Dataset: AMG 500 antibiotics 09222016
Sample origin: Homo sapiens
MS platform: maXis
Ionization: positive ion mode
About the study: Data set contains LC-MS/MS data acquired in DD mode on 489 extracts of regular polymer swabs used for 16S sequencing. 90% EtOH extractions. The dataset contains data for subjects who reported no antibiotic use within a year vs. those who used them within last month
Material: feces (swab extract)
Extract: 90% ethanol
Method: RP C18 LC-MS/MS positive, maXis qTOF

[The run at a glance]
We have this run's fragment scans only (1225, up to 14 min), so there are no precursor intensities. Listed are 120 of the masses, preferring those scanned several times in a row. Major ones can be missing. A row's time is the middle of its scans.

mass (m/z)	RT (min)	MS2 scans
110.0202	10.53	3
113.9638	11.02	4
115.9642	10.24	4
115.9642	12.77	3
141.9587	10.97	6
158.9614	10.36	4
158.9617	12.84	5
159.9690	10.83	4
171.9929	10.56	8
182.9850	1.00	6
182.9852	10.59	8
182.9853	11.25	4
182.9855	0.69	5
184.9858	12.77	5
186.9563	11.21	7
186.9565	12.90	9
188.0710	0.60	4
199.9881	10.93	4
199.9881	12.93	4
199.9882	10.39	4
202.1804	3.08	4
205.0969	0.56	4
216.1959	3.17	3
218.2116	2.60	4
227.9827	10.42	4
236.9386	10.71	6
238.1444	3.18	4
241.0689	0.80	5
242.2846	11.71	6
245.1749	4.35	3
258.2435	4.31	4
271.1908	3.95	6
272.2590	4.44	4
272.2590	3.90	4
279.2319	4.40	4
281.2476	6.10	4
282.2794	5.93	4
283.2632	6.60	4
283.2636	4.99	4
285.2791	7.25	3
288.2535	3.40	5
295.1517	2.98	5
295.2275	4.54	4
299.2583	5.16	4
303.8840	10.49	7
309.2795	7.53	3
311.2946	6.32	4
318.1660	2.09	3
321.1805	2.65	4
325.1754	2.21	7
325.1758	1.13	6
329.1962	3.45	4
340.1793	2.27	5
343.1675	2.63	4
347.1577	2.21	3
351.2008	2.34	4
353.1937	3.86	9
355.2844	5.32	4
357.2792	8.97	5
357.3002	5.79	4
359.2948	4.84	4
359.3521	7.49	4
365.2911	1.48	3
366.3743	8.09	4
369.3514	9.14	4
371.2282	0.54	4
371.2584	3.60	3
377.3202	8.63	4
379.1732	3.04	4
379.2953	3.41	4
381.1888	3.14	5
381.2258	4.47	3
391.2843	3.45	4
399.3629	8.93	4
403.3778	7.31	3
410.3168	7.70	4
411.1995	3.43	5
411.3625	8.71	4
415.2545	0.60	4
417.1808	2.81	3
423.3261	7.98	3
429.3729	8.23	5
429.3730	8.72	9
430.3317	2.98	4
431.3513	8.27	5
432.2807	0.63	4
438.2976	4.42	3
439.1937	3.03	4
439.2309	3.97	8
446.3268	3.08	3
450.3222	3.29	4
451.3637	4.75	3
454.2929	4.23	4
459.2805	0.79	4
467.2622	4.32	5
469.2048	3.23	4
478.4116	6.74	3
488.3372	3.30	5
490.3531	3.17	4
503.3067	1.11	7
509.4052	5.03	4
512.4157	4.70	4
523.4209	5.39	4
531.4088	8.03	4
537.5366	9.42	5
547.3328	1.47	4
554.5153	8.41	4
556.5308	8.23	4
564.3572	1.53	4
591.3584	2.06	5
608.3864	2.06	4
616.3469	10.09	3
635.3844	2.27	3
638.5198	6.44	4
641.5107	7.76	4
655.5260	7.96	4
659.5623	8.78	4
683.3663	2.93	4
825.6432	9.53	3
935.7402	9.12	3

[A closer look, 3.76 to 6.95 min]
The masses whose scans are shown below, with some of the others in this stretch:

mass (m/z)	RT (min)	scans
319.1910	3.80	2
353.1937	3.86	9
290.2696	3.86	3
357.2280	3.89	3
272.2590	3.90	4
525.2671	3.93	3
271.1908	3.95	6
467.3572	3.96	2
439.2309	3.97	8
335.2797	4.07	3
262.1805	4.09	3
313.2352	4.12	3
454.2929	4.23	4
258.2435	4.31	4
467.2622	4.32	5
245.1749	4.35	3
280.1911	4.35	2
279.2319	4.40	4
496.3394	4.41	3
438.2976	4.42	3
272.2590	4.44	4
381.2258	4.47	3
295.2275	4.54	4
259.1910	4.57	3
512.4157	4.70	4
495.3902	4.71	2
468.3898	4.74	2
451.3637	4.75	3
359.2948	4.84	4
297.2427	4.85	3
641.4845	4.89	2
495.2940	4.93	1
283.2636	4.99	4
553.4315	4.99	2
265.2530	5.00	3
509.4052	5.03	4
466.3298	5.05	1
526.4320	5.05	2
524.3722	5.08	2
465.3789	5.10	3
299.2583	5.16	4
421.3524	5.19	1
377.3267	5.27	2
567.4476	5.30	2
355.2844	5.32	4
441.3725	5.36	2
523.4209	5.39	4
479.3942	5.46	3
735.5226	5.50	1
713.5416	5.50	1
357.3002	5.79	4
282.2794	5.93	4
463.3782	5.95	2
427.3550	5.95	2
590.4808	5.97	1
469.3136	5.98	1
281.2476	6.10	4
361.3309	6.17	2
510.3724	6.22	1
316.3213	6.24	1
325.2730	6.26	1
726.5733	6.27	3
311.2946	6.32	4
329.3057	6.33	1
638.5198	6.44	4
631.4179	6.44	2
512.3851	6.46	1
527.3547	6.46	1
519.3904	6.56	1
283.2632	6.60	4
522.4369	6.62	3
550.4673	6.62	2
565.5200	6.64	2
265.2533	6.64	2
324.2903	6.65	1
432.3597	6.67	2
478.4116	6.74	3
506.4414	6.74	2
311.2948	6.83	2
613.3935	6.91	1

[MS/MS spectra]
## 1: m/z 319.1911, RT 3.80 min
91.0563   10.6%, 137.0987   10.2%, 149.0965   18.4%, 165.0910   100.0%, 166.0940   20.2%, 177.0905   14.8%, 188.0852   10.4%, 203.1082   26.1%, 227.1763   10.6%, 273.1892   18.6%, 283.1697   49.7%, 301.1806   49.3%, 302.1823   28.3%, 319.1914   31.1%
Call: The ion is C19H27O4+.

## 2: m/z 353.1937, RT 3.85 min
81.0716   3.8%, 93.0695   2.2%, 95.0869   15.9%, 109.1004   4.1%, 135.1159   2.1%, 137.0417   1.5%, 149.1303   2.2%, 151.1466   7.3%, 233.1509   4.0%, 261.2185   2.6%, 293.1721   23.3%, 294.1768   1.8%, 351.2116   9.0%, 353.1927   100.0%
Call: Likely formula C17H30O6 ([M+Na]+, ion C17H30NaO6+).
Ranked candidates for C17H30O6 [M+Na]+: (3,7-diacetyloxy-2,8-dimethylnonan-5-yl) acetate, CC(=O)OC(CC(OC(C)=O)C(C)C)CC(OC(C)=O)C(C)C (0.11); 2,2-bis(acetyloxymethyl)nonyl acetate, CCCCCCCC(COC(C)=O)(COC(C)=O)COC(C)=O (0.11); something else (0.78)

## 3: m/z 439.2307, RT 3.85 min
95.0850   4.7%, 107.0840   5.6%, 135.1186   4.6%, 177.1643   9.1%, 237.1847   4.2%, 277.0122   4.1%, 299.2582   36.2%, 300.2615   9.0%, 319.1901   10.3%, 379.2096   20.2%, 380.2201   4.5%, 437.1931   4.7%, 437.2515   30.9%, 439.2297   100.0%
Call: Likely formula C21H36O8 ([M+Na]+, ion C21H36NaO8+).

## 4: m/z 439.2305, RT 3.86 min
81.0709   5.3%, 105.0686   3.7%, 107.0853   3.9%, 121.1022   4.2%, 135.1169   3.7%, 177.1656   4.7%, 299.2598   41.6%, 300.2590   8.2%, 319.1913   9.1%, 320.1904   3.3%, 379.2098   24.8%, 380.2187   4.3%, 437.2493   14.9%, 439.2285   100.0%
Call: Likely formula C21H36O8 ([M+Na]+, ion C21H36NaO8+).

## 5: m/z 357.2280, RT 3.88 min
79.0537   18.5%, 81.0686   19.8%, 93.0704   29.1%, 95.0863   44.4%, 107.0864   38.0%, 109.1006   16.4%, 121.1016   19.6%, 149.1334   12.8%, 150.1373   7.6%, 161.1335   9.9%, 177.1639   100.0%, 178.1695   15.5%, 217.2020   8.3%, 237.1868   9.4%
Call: Likely formula C19H32O6 ([M+H]+, ion C19H33O6+).

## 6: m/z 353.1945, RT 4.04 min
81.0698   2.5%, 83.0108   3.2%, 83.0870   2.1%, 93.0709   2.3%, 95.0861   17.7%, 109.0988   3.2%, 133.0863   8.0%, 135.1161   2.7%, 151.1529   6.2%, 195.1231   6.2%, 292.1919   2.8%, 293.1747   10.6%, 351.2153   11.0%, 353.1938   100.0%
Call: Likely formula C17H30O6 ([M+Na]+, ion C17H30NaO6+).
Ranked candidates for C17H30O6 [M+Na]+: CCCCCCCCC(OC(C)=O)C(COC(C)=O)OC(C)=O (in silico) (0.05); 2,2-bis(acetyloxymethyl)nonyl acetate, CCCCCCCC(COC(C)=O)(COC(C)=O)COC(C)=O (0.05); something else (0.90)

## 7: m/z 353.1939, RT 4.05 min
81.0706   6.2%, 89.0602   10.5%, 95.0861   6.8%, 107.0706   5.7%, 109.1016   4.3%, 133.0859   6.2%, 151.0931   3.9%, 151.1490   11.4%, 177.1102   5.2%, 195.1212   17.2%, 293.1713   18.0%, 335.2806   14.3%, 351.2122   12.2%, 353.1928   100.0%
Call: Likely formula C17H30O6 ([M+Na]+, ion C17H30NaO6+).
Ranked candidates for C17H30O6 [M+Na]+: CCCCCCCCC(OC(C)=O)C(COC(C)=O)OC(C)=O (in silico) (0.05); 2,2-bis(acetyloxymethyl)nonyl acetate, CCCCCCCC(COC(C)=O)(COC(C)=O)COC(C)=O (0.05); something else (0.90)

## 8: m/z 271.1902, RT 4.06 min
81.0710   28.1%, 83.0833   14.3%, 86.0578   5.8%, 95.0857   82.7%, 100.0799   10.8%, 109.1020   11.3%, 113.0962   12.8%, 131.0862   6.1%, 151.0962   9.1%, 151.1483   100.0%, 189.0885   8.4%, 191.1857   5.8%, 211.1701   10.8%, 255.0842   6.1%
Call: Likely formula C15H26O4 ([M+H]+, ion C15H27O4+).

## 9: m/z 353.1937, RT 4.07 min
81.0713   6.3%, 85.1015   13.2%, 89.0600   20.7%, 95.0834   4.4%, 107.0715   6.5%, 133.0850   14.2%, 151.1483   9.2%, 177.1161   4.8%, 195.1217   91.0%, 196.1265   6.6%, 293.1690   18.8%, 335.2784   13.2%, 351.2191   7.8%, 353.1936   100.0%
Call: Likely formula C17H30O6 ([M+Na]+, ion C17H30NaO6+).
Ranked candidates for C17H30O6 [M+Na]+: CCCCCCCCC(OC(C)=O)C(COC(C)=O)OC(C)=O (in silico) (0.05); 2,2-bis(acetyloxymethyl)nonyl acetate, CCCCCCCC(COC(C)=O)(COC(C)=O)COC(C)=O (0.05); something else (0.90)

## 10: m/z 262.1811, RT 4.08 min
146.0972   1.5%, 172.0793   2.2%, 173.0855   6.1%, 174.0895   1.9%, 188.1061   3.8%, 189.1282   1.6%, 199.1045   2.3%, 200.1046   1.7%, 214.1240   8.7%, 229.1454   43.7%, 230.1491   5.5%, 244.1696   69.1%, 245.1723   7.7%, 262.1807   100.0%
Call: Likely formula C16H23NO2 ([M+H]+, ion C16H24NO2+).

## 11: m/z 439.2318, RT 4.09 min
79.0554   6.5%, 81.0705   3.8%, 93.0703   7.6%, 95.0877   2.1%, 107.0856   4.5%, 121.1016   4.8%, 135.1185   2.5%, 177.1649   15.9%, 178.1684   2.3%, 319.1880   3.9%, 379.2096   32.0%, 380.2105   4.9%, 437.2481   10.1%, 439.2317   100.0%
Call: Likely formula C21H36O8 ([M+Na]+, ion C21H36NaO8+). Class: Carboxylic acids and derivatives.

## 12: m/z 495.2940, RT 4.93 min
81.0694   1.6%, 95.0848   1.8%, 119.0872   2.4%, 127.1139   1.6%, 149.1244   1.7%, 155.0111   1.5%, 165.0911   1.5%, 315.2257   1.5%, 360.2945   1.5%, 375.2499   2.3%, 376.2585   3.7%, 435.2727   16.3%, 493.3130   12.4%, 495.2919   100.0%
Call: Neutral losses: C2H4O2 to 435.2727. Tentative composition C25H44NaO8+. This scan alone may not settle the call.

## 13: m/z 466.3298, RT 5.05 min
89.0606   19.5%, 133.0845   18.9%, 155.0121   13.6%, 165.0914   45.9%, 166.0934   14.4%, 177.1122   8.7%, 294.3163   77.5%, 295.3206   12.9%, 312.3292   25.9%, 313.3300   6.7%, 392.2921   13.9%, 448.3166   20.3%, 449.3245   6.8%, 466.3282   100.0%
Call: Likely formula C23H48NO6P ([M+H]+, ion C23H49NO6P+). Class: Glycerophospholipids.

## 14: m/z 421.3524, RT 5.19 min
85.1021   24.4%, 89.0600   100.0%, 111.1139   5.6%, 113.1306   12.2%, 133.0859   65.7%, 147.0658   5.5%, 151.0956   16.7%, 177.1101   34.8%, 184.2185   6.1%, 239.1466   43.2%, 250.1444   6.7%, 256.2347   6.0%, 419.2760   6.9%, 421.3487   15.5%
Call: Likely formula C23H48O6 ([M+H]+, ion C23H49O6+). This scan alone may not settle the call.
Ranked candidates for C23H48O6 [M+H]+: 2-[2-[2-[2-(2-tridecoxyethoxy)ethoxy]ethoxy]ethoxy]ethanol, CCCCCCCCCCCCCOCCOCCOCCOCCOCCO (0.31); CCCCCCCC(CCCCC)OCCOCCOCCOCCOCCO (0.03); something else (0.66)

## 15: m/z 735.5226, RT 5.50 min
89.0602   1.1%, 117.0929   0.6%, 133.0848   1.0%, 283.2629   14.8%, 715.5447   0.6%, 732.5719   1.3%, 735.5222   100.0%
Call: Likely formula C37H76O12 ([M+Na]+, ion C37H76NaO12+). Class: Organooxygen compounds. This ion alone may not settle the call.

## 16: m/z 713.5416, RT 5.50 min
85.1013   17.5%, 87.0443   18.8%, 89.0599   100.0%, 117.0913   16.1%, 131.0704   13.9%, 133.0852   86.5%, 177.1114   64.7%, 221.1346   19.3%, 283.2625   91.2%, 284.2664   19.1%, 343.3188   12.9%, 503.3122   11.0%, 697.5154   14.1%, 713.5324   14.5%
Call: Appears at about the same time as scan 15, and together they fit one molecule, C37H76O12, as [M+Na]+ there and [M+H]+ here. That would make the ion C37H77O12+.
Ranked candidates for C37H76O12 [M+H]+: CCCCCCCCCCCCCCCOCCOCCOCCOCCOCCOCCOCCOCCOCCOCCOCCO (0.43); something else (0.57)

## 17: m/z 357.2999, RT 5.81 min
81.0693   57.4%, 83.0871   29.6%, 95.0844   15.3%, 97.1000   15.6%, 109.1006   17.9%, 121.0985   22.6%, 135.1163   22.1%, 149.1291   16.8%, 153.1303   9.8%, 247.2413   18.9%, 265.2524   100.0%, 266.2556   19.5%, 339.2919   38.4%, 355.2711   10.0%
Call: Likely formula C21H40O4 ([M+H]+, ion C21H41O4+).

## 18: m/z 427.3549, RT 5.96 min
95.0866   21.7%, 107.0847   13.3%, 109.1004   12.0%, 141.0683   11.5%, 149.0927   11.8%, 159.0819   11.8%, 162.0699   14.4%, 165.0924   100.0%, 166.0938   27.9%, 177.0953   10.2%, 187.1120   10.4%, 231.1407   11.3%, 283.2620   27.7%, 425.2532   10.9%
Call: The ion is C29H47O2+. This scan alone may not settle the call.

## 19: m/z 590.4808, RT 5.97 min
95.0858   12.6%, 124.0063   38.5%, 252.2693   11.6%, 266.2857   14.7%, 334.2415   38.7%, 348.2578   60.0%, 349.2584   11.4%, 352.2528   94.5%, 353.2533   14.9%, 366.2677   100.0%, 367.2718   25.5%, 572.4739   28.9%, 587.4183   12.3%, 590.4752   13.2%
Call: Likely formula C33H67NO5S ([M+H]+, ion C33H68NO5S+). Class: Fatty Acyls.
Ranked candidates for C33H67NO5S [M+H]+: 2-(hexadecanoylamino)-3-hydroxyheptadecane-1-sulfonic acid, CCCCCCCCCCCCCCCC(=O)NC(CS(=O)(=O)O)C(O)CCCCCCCCCCCCCC (0.18); something else (0.82)

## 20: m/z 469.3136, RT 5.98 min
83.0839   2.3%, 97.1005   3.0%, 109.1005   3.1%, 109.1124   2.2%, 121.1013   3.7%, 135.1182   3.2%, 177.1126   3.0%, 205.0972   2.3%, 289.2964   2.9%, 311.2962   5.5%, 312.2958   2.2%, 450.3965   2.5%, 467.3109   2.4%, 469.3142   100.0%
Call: Low-mass fragments fit 121.1013 C9H13+, 109.1005 C8H13+, 97.1005 C7H13+. Formula: undetermined. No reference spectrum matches.

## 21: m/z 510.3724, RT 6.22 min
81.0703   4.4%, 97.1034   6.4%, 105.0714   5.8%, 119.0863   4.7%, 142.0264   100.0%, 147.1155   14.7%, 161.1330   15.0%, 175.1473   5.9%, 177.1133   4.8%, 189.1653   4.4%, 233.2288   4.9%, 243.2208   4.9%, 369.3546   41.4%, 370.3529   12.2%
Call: Neutral losses: C2H8NO4P to 369.3546. Likely CC(C)CCCC(C)C1CCC2C3CC=C4CC(OP(=O)(O)OCCN)CCC4(C)C3CCC12C or a close isomer (C29H52NO4P, [M+H]+). Class: Steroids and steroid derivatives.
Ranked candidates for C29H52NO4P [M+H]+: CC(C)CCCC(C)C1CCC2C3CC=C4CC(OP(=O)(O)OCCN)CCC4(C)C3CCC12C (0.36); something else (0.64)

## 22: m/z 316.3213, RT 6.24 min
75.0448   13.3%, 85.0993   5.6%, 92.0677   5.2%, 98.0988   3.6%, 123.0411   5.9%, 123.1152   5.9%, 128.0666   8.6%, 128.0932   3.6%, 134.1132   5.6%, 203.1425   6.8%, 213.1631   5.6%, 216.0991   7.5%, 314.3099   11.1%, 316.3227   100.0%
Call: Tentative composition C19H42NO2+.

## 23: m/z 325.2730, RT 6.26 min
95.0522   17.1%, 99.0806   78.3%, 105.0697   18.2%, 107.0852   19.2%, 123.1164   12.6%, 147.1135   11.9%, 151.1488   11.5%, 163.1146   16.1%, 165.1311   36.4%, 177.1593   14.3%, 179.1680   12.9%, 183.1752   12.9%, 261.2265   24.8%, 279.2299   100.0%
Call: Neutral losses: C2H6O to 279.2299. Likely formula C20H36O3 ([M+H]+, ion C20H37O3+).

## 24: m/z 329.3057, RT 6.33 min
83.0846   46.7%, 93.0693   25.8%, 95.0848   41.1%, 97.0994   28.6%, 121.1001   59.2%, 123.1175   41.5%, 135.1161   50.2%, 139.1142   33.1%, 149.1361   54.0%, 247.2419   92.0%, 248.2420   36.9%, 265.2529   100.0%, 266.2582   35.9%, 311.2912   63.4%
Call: The ion is C20H41O3+. This ion alone may not settle the call.

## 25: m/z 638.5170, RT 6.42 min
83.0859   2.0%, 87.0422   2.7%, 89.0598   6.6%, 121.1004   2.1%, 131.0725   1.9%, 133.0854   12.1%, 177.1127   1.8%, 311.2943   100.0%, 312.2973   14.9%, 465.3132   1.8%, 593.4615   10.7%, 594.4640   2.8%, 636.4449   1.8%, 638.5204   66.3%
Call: Neutral losses: C2H7N to 593.4615. Likely CCCCCCCCCCCCCCCCCC(=O)OCCOCCOCCOCCOCCOCCOCCOCC or a close isomer (C34H68O9, [M+NH4]+). Class: Fatty Acyls.

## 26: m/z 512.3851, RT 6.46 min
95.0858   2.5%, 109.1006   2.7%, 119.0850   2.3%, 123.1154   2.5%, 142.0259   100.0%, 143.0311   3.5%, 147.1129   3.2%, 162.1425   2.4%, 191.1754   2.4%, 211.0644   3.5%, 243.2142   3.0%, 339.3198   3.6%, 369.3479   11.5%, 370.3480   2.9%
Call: Tentative composition C29H55NO4P+.
Ranked candidates for C29H54NO4P [M+H]+: CC(C)CCCC(C)C1CCC2C3CCC4CC(NCCOP(=O)(O)O)CCC4(C)C3CCC12C (in silico) (0.12); CC(C)CCCC(C)C1CCC2C3CCC4CC(OP(=O)(O)OCCN)CCC4(C)C3CCC12C (in silico) (0.04); something else (0.84)

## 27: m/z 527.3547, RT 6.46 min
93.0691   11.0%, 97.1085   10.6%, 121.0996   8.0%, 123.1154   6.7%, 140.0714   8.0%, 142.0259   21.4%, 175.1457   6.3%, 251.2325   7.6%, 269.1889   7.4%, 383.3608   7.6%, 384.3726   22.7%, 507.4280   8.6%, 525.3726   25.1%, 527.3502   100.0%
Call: Low-mass fragments fit 140.0714 C7H10NO2+. Formula: undetermined. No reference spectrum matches.

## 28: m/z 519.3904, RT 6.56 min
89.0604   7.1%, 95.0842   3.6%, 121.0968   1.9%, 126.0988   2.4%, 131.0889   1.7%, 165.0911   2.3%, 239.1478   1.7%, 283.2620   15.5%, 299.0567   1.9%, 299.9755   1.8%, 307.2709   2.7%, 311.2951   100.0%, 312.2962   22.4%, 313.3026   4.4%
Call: Tentative composition C28H55O8+. This ion alone may not settle the call.

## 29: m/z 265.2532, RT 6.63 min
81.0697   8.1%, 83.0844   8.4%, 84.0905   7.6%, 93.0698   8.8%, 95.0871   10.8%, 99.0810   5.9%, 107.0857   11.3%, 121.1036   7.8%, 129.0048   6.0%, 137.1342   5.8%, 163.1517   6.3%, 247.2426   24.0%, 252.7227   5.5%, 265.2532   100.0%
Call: Neutral losses: H2O to 247.2426. The ion is C18H33O+.

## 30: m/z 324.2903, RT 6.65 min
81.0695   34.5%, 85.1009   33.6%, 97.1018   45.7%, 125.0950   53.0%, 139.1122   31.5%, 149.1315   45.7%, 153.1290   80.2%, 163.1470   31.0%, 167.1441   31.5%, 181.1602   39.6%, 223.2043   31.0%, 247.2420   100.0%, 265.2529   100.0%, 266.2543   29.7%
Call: Tentative composition C20H38NO2+.

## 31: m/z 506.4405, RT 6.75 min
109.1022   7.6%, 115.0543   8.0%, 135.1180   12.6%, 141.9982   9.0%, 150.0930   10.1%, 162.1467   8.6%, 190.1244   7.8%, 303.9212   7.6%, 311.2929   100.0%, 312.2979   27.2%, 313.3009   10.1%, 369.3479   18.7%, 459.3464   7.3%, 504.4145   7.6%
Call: Low-mass fragments fit 115.0543 C9H7+, 109.1022 C8H13+. Formula: undetermined. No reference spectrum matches.

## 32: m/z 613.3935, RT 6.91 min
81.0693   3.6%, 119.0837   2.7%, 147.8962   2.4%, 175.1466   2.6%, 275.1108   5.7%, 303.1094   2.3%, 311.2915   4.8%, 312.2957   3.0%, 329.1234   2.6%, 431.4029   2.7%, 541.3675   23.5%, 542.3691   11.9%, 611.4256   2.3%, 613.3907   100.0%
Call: Low-mass fragments fit 81.0693 C6H9+. Formula: undetermined. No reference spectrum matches.

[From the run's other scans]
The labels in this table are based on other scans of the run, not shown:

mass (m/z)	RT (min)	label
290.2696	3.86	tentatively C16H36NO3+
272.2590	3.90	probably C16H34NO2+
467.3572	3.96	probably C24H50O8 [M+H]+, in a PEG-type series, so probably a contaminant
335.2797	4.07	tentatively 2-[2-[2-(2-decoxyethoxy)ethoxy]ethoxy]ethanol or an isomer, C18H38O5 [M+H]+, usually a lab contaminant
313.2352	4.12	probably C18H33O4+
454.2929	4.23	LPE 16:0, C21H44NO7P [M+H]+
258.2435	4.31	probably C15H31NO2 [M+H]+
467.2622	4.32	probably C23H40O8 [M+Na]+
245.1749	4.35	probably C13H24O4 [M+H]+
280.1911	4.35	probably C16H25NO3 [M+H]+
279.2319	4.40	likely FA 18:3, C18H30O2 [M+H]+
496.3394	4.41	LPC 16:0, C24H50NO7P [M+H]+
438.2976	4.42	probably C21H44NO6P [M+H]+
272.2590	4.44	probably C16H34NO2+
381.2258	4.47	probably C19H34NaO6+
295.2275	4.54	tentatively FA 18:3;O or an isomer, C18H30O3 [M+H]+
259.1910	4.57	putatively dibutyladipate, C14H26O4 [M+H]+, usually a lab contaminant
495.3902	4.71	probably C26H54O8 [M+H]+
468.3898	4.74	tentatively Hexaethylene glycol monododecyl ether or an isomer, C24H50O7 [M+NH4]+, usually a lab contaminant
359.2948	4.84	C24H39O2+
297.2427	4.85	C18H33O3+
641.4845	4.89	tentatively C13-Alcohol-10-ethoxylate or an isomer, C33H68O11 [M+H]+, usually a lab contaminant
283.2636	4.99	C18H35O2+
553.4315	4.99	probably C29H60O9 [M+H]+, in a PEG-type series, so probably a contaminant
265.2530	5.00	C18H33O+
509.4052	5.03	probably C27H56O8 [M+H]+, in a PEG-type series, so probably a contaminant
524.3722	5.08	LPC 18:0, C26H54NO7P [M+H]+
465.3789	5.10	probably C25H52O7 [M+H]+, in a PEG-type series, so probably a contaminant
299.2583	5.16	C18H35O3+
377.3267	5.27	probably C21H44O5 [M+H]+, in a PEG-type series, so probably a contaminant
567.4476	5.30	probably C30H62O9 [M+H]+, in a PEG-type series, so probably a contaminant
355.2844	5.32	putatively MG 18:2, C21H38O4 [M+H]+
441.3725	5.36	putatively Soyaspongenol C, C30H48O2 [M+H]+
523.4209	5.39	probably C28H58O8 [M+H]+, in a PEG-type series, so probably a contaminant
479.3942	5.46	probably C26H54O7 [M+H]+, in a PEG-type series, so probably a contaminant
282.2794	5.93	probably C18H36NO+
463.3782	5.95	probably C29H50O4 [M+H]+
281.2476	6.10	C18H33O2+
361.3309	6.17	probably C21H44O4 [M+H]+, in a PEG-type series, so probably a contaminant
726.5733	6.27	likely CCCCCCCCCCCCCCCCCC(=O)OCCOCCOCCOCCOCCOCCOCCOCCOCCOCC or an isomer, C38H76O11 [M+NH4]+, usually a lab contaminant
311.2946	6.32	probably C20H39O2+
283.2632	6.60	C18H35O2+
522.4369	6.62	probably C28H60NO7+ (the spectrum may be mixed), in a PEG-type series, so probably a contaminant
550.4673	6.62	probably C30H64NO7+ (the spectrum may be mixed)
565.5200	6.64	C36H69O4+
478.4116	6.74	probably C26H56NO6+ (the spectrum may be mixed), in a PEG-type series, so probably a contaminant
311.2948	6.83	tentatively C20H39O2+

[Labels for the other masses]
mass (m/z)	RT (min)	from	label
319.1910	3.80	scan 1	C19H27O4+
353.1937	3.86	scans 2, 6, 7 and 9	probably C17H30O6 [M+Na]+
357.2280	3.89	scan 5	probably C19H32O6 [M+H]+
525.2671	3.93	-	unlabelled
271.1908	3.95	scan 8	probably C15H26O4 [M+H]+
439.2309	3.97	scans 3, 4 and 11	probably C21H36O8 [M+Na]+
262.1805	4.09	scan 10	probably C16H23NO2 [M+H]+
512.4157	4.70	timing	probably [M+NH4]+ of the molecule that gives 495.3902 (C26H54O8)
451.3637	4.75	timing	probably [M+H]+ of the molecule that gives 468.3898 (tentatively Hexaethylene glycol monododecyl ether or an isomer), usually a lab contaminant
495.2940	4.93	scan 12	tentatively C25H44NaO8+
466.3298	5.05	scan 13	probably C23H48NO6P [M+H]+
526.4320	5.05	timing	probably [M+NH4]+ of the molecule that gives 509.4052 (C27H56O8), in a PEG-type series, so probably a contaminant
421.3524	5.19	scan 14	probably C23H48O6 [M+H]+, in a PEG-type series, so probably a contaminant
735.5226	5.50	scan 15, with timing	probably [M+Na]+ of the molecule that gives 713.5416 (C37H76O12)
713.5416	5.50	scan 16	probably C37H76O12 [M+H]+
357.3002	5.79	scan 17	probably C21H40O4 [M+H]+
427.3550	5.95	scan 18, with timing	probably [M+H-2H2O]+ of the molecule that gives 463.3782 (C29H50O4)
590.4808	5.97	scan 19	probably C33H67NO5S [M+H]+
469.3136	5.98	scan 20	unlabelled
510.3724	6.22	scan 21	likely CC(C)CCCC(C)C1CCC2C3CC=C4CC(OP(=O)(O)OCCN)CCC4(C)C3CCC12C or an isomer, C29H52NO4P [M+H]+
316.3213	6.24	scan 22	tentatively C19H42NO2+
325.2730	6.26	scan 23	probably C20H36O3 [M+H]+
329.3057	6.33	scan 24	probably C20H41O3+
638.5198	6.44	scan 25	likely CCCCCCCCCCCCCCCCCC(=O)OCCOCCOCCOCCOCCOCCOCCOCC or an isomer, C34H68O9 [M+NH4]+, usually a lab contaminant
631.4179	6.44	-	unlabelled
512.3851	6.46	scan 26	tentatively C29H55NO4P+
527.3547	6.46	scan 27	unlabelled
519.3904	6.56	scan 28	tentatively C28H55O8+
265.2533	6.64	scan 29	probably C18H33O+
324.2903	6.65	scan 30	tentatively C20H38NO2+
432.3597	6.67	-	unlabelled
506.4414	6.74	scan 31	unlabelled
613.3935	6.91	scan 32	unlabelled

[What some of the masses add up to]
- At 4.71 min, 2 masses probably come from one molecule, C26H54O8: 495.3902 [M+H]+ and 512.4157 [M+NH4]+.
- At 4.74 min, 2 masses probably come from one molecule, tentatively Hexaethylene glycol monododecyl ether or an isomer (C24H50O7), usually a lab contaminant: 468.3898 [M+NH4]+ and 451.3637 [M+H]+.
- At 5.03 min, 2 masses probably come from one molecule, C27H56O8, in a PEG-type series, so probably a contaminant: 509.4052 [M+H]+ and 526.4320 [M+NH4]+.
- At 5.50 min, 2 masses probably come from one molecule, C37H76O12: 713.5416 [M+H]+ and 735.5226 [M+Na]+.
- At 5.95 min, 2 masses probably come from one molecule, C29H50O4: 463.3782 [M+H]+ and 427.3550 [M+H-2H2O]+.